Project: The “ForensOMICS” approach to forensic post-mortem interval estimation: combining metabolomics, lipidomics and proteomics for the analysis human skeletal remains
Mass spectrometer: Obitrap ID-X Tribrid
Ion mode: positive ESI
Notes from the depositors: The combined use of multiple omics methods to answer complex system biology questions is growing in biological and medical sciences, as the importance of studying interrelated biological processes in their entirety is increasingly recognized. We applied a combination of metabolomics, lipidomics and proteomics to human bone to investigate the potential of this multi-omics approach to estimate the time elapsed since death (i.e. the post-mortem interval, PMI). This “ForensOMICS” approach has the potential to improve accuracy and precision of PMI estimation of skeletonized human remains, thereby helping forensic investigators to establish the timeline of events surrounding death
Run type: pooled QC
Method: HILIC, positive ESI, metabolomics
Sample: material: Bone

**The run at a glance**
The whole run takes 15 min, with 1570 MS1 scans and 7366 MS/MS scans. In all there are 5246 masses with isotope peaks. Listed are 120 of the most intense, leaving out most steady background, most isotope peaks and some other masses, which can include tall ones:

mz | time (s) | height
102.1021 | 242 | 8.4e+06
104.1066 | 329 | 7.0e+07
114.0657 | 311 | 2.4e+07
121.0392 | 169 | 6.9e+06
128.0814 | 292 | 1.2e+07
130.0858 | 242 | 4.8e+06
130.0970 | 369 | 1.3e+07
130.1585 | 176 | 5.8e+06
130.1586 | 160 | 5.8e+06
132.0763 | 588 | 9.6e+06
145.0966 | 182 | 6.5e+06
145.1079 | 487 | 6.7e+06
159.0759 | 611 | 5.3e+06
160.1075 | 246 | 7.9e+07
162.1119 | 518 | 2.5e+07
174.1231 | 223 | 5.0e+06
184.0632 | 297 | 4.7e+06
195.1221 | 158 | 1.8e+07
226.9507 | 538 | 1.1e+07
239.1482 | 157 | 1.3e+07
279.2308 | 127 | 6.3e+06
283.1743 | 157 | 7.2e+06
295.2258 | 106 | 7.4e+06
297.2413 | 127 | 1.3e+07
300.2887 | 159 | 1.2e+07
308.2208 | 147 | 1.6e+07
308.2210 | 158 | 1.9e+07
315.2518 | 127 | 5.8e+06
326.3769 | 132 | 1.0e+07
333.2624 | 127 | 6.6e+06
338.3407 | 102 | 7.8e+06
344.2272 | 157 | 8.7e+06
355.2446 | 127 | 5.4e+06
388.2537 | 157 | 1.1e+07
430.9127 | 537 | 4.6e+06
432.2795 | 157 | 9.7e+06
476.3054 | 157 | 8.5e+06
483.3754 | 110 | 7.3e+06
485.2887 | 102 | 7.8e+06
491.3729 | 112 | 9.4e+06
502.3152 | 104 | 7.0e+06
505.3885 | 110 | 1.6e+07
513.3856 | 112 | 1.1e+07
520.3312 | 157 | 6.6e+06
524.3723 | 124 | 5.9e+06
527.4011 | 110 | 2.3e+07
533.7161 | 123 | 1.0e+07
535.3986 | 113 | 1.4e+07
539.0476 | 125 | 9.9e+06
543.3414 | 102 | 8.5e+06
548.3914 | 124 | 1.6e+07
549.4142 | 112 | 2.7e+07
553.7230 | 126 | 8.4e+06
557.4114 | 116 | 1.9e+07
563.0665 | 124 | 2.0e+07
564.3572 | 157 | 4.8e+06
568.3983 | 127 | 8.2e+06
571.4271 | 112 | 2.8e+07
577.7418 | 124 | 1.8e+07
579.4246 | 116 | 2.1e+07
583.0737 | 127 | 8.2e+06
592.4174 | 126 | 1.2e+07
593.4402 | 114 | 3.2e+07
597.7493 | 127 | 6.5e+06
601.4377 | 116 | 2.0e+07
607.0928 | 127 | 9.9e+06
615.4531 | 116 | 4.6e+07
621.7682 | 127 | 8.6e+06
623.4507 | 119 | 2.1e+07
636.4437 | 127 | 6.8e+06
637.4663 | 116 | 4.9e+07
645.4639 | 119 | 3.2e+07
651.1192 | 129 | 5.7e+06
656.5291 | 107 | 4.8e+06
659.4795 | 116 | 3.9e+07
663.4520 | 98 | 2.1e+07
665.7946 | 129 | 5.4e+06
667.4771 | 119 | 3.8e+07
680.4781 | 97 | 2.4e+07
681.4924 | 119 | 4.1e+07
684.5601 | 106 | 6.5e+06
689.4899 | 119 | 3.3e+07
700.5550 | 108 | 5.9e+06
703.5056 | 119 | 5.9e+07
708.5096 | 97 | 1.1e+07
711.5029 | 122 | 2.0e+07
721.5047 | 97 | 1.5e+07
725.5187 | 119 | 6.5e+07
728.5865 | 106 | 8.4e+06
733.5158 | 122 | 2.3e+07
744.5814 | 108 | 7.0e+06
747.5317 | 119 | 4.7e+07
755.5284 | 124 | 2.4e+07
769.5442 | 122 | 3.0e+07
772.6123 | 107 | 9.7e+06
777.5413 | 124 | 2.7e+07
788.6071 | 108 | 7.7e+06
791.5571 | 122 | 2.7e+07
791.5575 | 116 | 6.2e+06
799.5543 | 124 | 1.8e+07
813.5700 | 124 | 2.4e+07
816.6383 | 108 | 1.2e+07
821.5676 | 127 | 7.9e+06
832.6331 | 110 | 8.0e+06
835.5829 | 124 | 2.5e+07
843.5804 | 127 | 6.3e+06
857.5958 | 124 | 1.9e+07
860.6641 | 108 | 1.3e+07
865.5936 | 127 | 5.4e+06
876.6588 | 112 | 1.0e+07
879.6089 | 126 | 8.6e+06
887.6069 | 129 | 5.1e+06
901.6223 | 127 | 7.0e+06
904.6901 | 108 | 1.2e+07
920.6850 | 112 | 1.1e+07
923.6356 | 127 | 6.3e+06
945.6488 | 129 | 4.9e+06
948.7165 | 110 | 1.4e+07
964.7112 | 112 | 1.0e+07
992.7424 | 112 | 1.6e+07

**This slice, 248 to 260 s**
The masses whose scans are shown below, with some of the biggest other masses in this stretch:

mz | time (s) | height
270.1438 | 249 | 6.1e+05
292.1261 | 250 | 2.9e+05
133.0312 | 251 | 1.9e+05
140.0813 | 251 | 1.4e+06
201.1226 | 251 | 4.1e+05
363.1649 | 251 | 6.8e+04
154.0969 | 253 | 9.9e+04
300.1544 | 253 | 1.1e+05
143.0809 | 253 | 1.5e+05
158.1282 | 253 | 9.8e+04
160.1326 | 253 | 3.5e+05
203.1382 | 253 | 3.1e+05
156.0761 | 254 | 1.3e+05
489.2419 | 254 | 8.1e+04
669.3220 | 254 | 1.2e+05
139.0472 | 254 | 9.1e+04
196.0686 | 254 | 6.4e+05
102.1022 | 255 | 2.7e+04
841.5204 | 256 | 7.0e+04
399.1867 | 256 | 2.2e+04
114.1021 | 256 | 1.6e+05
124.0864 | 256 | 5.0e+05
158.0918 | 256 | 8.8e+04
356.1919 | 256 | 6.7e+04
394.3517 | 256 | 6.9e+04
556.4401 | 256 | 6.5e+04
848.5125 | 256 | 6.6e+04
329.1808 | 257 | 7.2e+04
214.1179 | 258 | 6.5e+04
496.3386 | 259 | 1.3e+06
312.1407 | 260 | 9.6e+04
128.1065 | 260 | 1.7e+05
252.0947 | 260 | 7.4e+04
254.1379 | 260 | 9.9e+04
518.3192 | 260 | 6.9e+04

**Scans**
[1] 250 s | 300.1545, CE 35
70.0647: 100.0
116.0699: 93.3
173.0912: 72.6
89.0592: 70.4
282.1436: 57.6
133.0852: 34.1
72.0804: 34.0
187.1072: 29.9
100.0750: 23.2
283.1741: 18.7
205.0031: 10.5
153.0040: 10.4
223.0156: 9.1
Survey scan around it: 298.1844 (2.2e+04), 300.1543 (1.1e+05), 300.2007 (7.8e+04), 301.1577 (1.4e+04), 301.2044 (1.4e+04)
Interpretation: Ion C13H22N3O5+, likely [M+H]+ of C13H21N3O5; structure open. Class: Carboxylic acids and derivatives.
Peak assignments:
70.0647 C4H8N+
72.0804 C4H10N+
89.0592 C4H9O2+
100.0750 C5H10NO+
116.0699 C5H10NO2+
133.0852 C6H13O3+
173.0912 C7H13N2O3+
187.1072 C8H15N2O3+
282.1436 C13H20N3O4+ (H2O lost)
Chance of each structure for C13H21N3O5 [M+H]+:
CC(C)C(NC=O)C(=O)NCC(=O)N1CCCC1C(=O)O (in silico) (0.17)
not listed (0.83)

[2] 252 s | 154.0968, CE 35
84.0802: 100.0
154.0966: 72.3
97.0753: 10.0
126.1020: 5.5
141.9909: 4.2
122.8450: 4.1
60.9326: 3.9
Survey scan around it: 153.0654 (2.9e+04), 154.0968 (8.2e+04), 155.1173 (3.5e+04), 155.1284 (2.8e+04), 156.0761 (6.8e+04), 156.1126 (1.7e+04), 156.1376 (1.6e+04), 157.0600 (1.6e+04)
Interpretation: Composition C7H12N3O+; not identified further.
Peak assignments:
84.0802 C5H10N+ (C2H2N2O lost)
97.0753 C5H9N2+ (C2H3NO lost)
126.1020 C6H12N3+ (CO lost)
154.0966 C7H12N3O+ precursor

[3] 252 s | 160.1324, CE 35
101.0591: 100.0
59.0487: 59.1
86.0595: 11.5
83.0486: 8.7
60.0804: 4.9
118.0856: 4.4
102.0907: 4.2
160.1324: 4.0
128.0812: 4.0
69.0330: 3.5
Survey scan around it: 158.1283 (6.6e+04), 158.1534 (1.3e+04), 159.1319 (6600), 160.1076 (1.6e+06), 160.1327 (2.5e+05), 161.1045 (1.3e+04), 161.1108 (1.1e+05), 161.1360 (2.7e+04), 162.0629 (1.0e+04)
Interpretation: Composition C8H18NO2+; not identified further.
Peak assignments:
59.0487 C3H7O+
60.0804 C3H10N+
83.0486 C5H7O+
86.0595 C4H8NO+ (C4H10O lost)
101.0591 C5H9O2+ (C3H9N lost)
102.0907 C5H12NO+ (C3H6O lost)
118.0856 C5H12NO2+ (C3H6 lost)
160.1324 C8H18NO2+ precursor

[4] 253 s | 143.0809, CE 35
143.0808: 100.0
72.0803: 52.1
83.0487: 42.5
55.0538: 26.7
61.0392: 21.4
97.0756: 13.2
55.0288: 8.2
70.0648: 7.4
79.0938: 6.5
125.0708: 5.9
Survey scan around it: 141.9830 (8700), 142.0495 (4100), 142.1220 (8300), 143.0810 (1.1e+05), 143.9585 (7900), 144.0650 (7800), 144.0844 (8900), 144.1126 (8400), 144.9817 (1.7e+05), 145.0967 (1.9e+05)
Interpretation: Ion C6H11N2O2+, likely [M+H]+ of C6H10N2O2; structure open.
Peak assignments:
55.0288 C2H3N2+ (C4H8O2 lost)
55.0538 C4H7+ (C2H4N2O2 lost)
70.0648 C4H8N+ (C2H3NO2 lost)
72.0803 C4H10N+ (C2HNO2 lost)
83.0487 C5H7O+ (CH4N2O lost)
97.0756 C5H9N2+ (CH2O2 lost)
125.0708 C6H9N2O+ (H2O lost)
143.0808 C6H11N2O2+ precursor
Chance of each structure for C6H10N2O2 [M+H]+:
2-amino-5-ethyl-5-methyl-1,3-oxazol-4-one, CCC1(C)OC(N)=NC1=O (0.39)
2-amino-5-propan-2-yl-1,3-oxazol-4-one, CC(C)C1OC(N)=NC1=O (0.06)
2-amino-5-propyl-1,3-oxazol-4-one, CCCC1OC(N)=NC1=O (0.06)
not listed (0.49)

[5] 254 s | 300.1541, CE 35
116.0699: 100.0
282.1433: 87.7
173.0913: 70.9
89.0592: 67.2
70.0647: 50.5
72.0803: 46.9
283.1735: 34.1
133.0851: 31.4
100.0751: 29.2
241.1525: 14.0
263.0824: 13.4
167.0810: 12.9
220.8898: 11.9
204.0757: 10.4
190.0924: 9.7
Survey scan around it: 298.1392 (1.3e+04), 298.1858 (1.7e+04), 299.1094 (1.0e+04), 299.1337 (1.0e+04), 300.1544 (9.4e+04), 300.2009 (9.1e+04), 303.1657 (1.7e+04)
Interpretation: Ion C13H22N3O5+, likely [M+H]+ of C13H21N3O5; structure open. Class: Carboxylic acids and derivatives.
Peak assignments:
70.0647 C4H8N+
72.0803 C4H10N+
89.0592 C4H9O2+
100.0751 C5H10NO+
116.0699 C5H10NO2+
133.0851 C6H13O3+
167.0810 C8H11N2O2+
173.0913 C7H13N2O3+
204.0757 C10H10N3O2+
241.1525 C12H21N2O3+ (CHNO2 lost)
282.1433 C13H20N3O4+ (H2O lost)
Chance of each structure for C13H21N3O5 [M+H]+:
CC(C)C(NC=O)C(=O)NCC(=O)N1CCCC1C(=O)O (in silico) (0.17)
not listed (0.83)

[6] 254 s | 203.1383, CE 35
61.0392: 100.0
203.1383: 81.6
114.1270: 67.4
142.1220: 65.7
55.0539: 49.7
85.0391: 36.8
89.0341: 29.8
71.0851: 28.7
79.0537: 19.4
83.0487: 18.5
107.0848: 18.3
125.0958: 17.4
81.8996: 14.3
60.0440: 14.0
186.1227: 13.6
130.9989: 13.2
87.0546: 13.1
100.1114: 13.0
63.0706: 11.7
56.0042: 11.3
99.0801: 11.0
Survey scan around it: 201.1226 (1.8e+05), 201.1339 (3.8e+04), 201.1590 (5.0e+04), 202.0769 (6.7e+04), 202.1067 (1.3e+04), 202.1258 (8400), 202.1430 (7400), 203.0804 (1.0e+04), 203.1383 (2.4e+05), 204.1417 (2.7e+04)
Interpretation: Composition C9H19N2O3+; not identified further.
Peak assignments:
55.0539 C4H7+
60.0440 C2H6NO+
71.0851 C5H11+
79.0537 C6H7+
83.0487 C5H7O+
85.0391 C3H5N2O+
87.0546 C3H7N2O+
89.0341 C2H5N2O2+
99.0801 C6H11O+
100.1114 C6H14N+
107.0848 C8H11+
114.1270 C7H16N+ (C2H3NO3 lost)
125.0958 C8H13O+ (CH6N2O2 lost)
142.1220 C8H16NO+ (CH3NO2 lost)
203.1383 C9H19N2O3+ precursor

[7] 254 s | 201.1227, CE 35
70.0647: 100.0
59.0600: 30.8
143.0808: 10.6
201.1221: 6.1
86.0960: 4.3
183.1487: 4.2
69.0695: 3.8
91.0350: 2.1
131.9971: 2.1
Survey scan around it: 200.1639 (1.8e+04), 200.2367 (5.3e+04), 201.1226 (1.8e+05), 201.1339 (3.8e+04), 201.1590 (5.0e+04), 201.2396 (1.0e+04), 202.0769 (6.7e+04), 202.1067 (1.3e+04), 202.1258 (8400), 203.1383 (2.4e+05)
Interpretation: Ion C9H17N2O3+, likely [M+H]+ of C9H16N2O3; structure open.
Peak assignments:
59.0600 C2H7N2+
70.0647 C4H8N+
86.0960 C5H12N+
143.0808 C6H11N2O2+ (C3H6O lost)
201.1221 C9H17N2O3+ precursor

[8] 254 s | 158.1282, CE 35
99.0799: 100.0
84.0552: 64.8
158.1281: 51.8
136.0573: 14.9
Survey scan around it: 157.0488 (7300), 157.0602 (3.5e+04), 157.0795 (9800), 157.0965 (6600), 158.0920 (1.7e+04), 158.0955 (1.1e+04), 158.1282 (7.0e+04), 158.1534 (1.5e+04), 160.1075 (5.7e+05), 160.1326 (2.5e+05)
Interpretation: Ion C7H16N3O+, likely [M+H]+ of C7H15N3O; structure open.
Peak assignments:
84.0552 C3H6N3+ (C4H10O lost)
99.0799 C6H11O+ (CH5N3 lost)
158.1281 C7H16N3O+ precursor
Chance of each structure for C7H15N3O [M+H]+:
2-(5-oxohexyl)guanidine, CC(=O)CCCCN=C(N)N (0.25)
not listed (0.75)

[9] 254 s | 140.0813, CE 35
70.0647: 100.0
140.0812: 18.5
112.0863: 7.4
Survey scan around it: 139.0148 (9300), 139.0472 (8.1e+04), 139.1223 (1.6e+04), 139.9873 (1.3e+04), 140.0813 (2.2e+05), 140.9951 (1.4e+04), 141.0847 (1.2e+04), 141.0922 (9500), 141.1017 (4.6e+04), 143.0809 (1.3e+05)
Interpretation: Ion C6H10N3O+, likely [M+H]+ of C6H9N3O; structure open.
Peak assignments:
70.0647 C4H8N+ (C2H2N2O lost)
112.0863 C5H10N3+ (CO lost)
140.0812 C6H10N3O+ precursor

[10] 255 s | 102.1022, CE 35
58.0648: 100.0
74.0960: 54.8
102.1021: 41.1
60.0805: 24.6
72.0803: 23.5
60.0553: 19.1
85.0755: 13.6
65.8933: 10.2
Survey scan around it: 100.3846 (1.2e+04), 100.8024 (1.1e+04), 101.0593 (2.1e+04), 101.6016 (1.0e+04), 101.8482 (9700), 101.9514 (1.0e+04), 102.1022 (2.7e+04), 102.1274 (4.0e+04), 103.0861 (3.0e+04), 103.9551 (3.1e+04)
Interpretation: Ion C4H12N3+, likely [M+H]+ of C4H11N3; structure open. Class: Organonitrogen compounds.
Peak assignments:
58.0648 C3H8N+ (CH4N2 lost)
60.0805 C3H10N+ (CH2N2 lost)
85.0755 C4H9N2+ (NH3 lost)
102.1021 C4H12N3+ precursor
Chance of each structure for C4H11N3 [M+H]+:
2-propylguanidine, CCCN=C(N)N (0.08)
N-amino-N'-propylmethanimidamide, CCCN=CNN (0.04)
not listed (0.88)

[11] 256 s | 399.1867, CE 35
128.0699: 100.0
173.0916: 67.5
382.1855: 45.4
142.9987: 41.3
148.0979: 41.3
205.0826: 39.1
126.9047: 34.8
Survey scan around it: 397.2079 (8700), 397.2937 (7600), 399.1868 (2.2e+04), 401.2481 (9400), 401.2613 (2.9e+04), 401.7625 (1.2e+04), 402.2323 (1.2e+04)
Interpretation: Ion C17H27N4O7+, likely [M+H]+ of C17H26N4O7; structure open. Class: Polypeptides. This scan alone may not settle the call.
Peak assignments:
128.0699 C6H10NO2+
148.0979 C9H12N2+•
173.0916 C7H13N2O3+
205.0826 C10H11N3O2+•

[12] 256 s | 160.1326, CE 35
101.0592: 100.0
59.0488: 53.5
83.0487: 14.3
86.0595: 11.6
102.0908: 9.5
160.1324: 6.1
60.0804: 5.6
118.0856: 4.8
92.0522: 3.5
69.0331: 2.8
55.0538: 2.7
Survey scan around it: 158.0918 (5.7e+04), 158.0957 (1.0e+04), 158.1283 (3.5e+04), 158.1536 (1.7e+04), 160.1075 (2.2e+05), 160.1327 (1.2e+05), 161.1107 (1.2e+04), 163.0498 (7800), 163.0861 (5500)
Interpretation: Composition C8H18NO2+; not identified further.
Peak assignments:
59.0488 C3H7O+
60.0804 C3H10N+
83.0487 C5H7O+
86.0595 C4H8NO+ (C4H10O lost)
101.0592 C5H9O2+ (C3H9N lost)
102.0908 C5H12NO+ (C3H6O lost)
118.0856 C5H12NO2+ (C3H6 lost)
160.1324 C8H18NO2+ precursor

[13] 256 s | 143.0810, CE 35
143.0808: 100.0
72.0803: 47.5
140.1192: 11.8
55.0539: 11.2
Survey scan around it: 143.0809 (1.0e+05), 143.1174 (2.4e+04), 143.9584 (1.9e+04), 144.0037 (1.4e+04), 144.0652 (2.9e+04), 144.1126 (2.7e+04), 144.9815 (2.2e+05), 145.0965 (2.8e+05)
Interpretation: Ion C6H11N2O2+, likely [M+H]+ of C6H10N2O2; structure open.
Peak assignments:
55.0539 C4H7+ (C2H4N2O2 lost)
72.0803 C4H10N+ (C2HNO2 lost)
143.0808 C6H11N2O2+ precursor
Chance of each structure for C6H10N2O2 [M+H]+:
Cyclo(-Ala-Ala), CC1NC(=O)C(C)NC1=O (0.37)
2-ethyl-2-methylimidazolidine-4,5-dione, CCC1(C)NC(=O)C(=O)N1 (0.03)
N-(2-methylprop-1-enylcarbamoyl)formamide, CC(C)=CNC(=O)NC=O (0.03)
not listed (0.57)

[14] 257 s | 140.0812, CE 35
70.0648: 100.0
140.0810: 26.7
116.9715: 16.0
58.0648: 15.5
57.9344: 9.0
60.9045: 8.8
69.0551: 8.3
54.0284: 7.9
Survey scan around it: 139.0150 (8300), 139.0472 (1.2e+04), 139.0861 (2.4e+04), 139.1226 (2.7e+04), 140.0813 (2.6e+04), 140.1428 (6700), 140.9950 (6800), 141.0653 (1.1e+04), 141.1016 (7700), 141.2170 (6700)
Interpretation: Ion C6H10N3O+, likely [M+H]+ of C6H9N3O; structure open. This scan alone may not settle the call.
Peak assignments:
58.0648 C3H8N+ (C3H2N2O lost)
70.0648 C4H8N+ (C2H2N2O lost)
140.0810 C6H10N3O+ precursor

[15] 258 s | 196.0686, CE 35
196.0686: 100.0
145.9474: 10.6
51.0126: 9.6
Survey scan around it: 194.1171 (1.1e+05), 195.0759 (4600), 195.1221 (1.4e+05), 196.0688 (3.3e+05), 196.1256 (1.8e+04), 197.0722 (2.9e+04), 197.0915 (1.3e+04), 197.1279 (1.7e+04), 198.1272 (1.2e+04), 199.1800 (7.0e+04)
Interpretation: Ion formula probably C6H11N3NaO3+. Another ion of the same compound would help confirm this.

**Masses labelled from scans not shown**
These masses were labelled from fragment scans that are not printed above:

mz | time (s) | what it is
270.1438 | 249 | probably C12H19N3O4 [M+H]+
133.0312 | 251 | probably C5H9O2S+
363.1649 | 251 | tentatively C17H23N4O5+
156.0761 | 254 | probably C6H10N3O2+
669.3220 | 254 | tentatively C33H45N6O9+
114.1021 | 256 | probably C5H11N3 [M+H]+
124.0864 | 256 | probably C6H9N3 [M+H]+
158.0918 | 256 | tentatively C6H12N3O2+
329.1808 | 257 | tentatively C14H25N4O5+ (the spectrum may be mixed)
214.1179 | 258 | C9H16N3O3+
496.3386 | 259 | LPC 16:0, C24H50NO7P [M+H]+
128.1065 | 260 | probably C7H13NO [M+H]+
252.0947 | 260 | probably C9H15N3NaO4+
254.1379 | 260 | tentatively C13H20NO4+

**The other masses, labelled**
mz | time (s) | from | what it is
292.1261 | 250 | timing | probably [M+Na]+ of the molecule that gives 270.1438 (C12H19N3O4)
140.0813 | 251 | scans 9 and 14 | probably C6H9N3O [M+H]+
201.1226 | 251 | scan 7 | probably C9H16N2O3 [M+H]+
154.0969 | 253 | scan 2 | C7H12N3O+
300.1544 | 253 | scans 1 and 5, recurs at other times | probably C13H21N3O5 [M+H]+ (perhaps background, or a peak's tail)
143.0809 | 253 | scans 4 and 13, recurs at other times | probably C6H10N2O2 [M+H]+ (perhaps background, or a peak's tail)
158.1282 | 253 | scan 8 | probably C7H15N3O [M+H]+
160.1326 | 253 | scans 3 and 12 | C8H18NO2+
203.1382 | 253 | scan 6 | C9H19N2O3+
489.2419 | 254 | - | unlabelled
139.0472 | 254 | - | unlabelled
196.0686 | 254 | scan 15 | tentatively C6H11N3NaO3+
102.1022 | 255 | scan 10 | probably C4H11N3 [M+H]+
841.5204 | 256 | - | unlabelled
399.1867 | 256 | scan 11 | probably C17H26N4O7 [M+H]+
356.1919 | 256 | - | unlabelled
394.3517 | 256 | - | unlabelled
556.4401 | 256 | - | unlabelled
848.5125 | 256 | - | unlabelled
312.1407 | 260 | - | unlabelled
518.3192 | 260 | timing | probably [M+Na]+ of the molecule that gives 496.3386 (LPC 16:0)

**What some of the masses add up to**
- At 249 s, 2 masses probably come from one molecule, C12H19N3O4: 270.1438 [M+H]+ and 292.1261 [M+Na]+.
- At 259 s, 2 masses probably come from one molecule, LPC 16:0 (C24H50NO7P): 496.3386 [M+H]+ and 518.3192 [M+Na]+.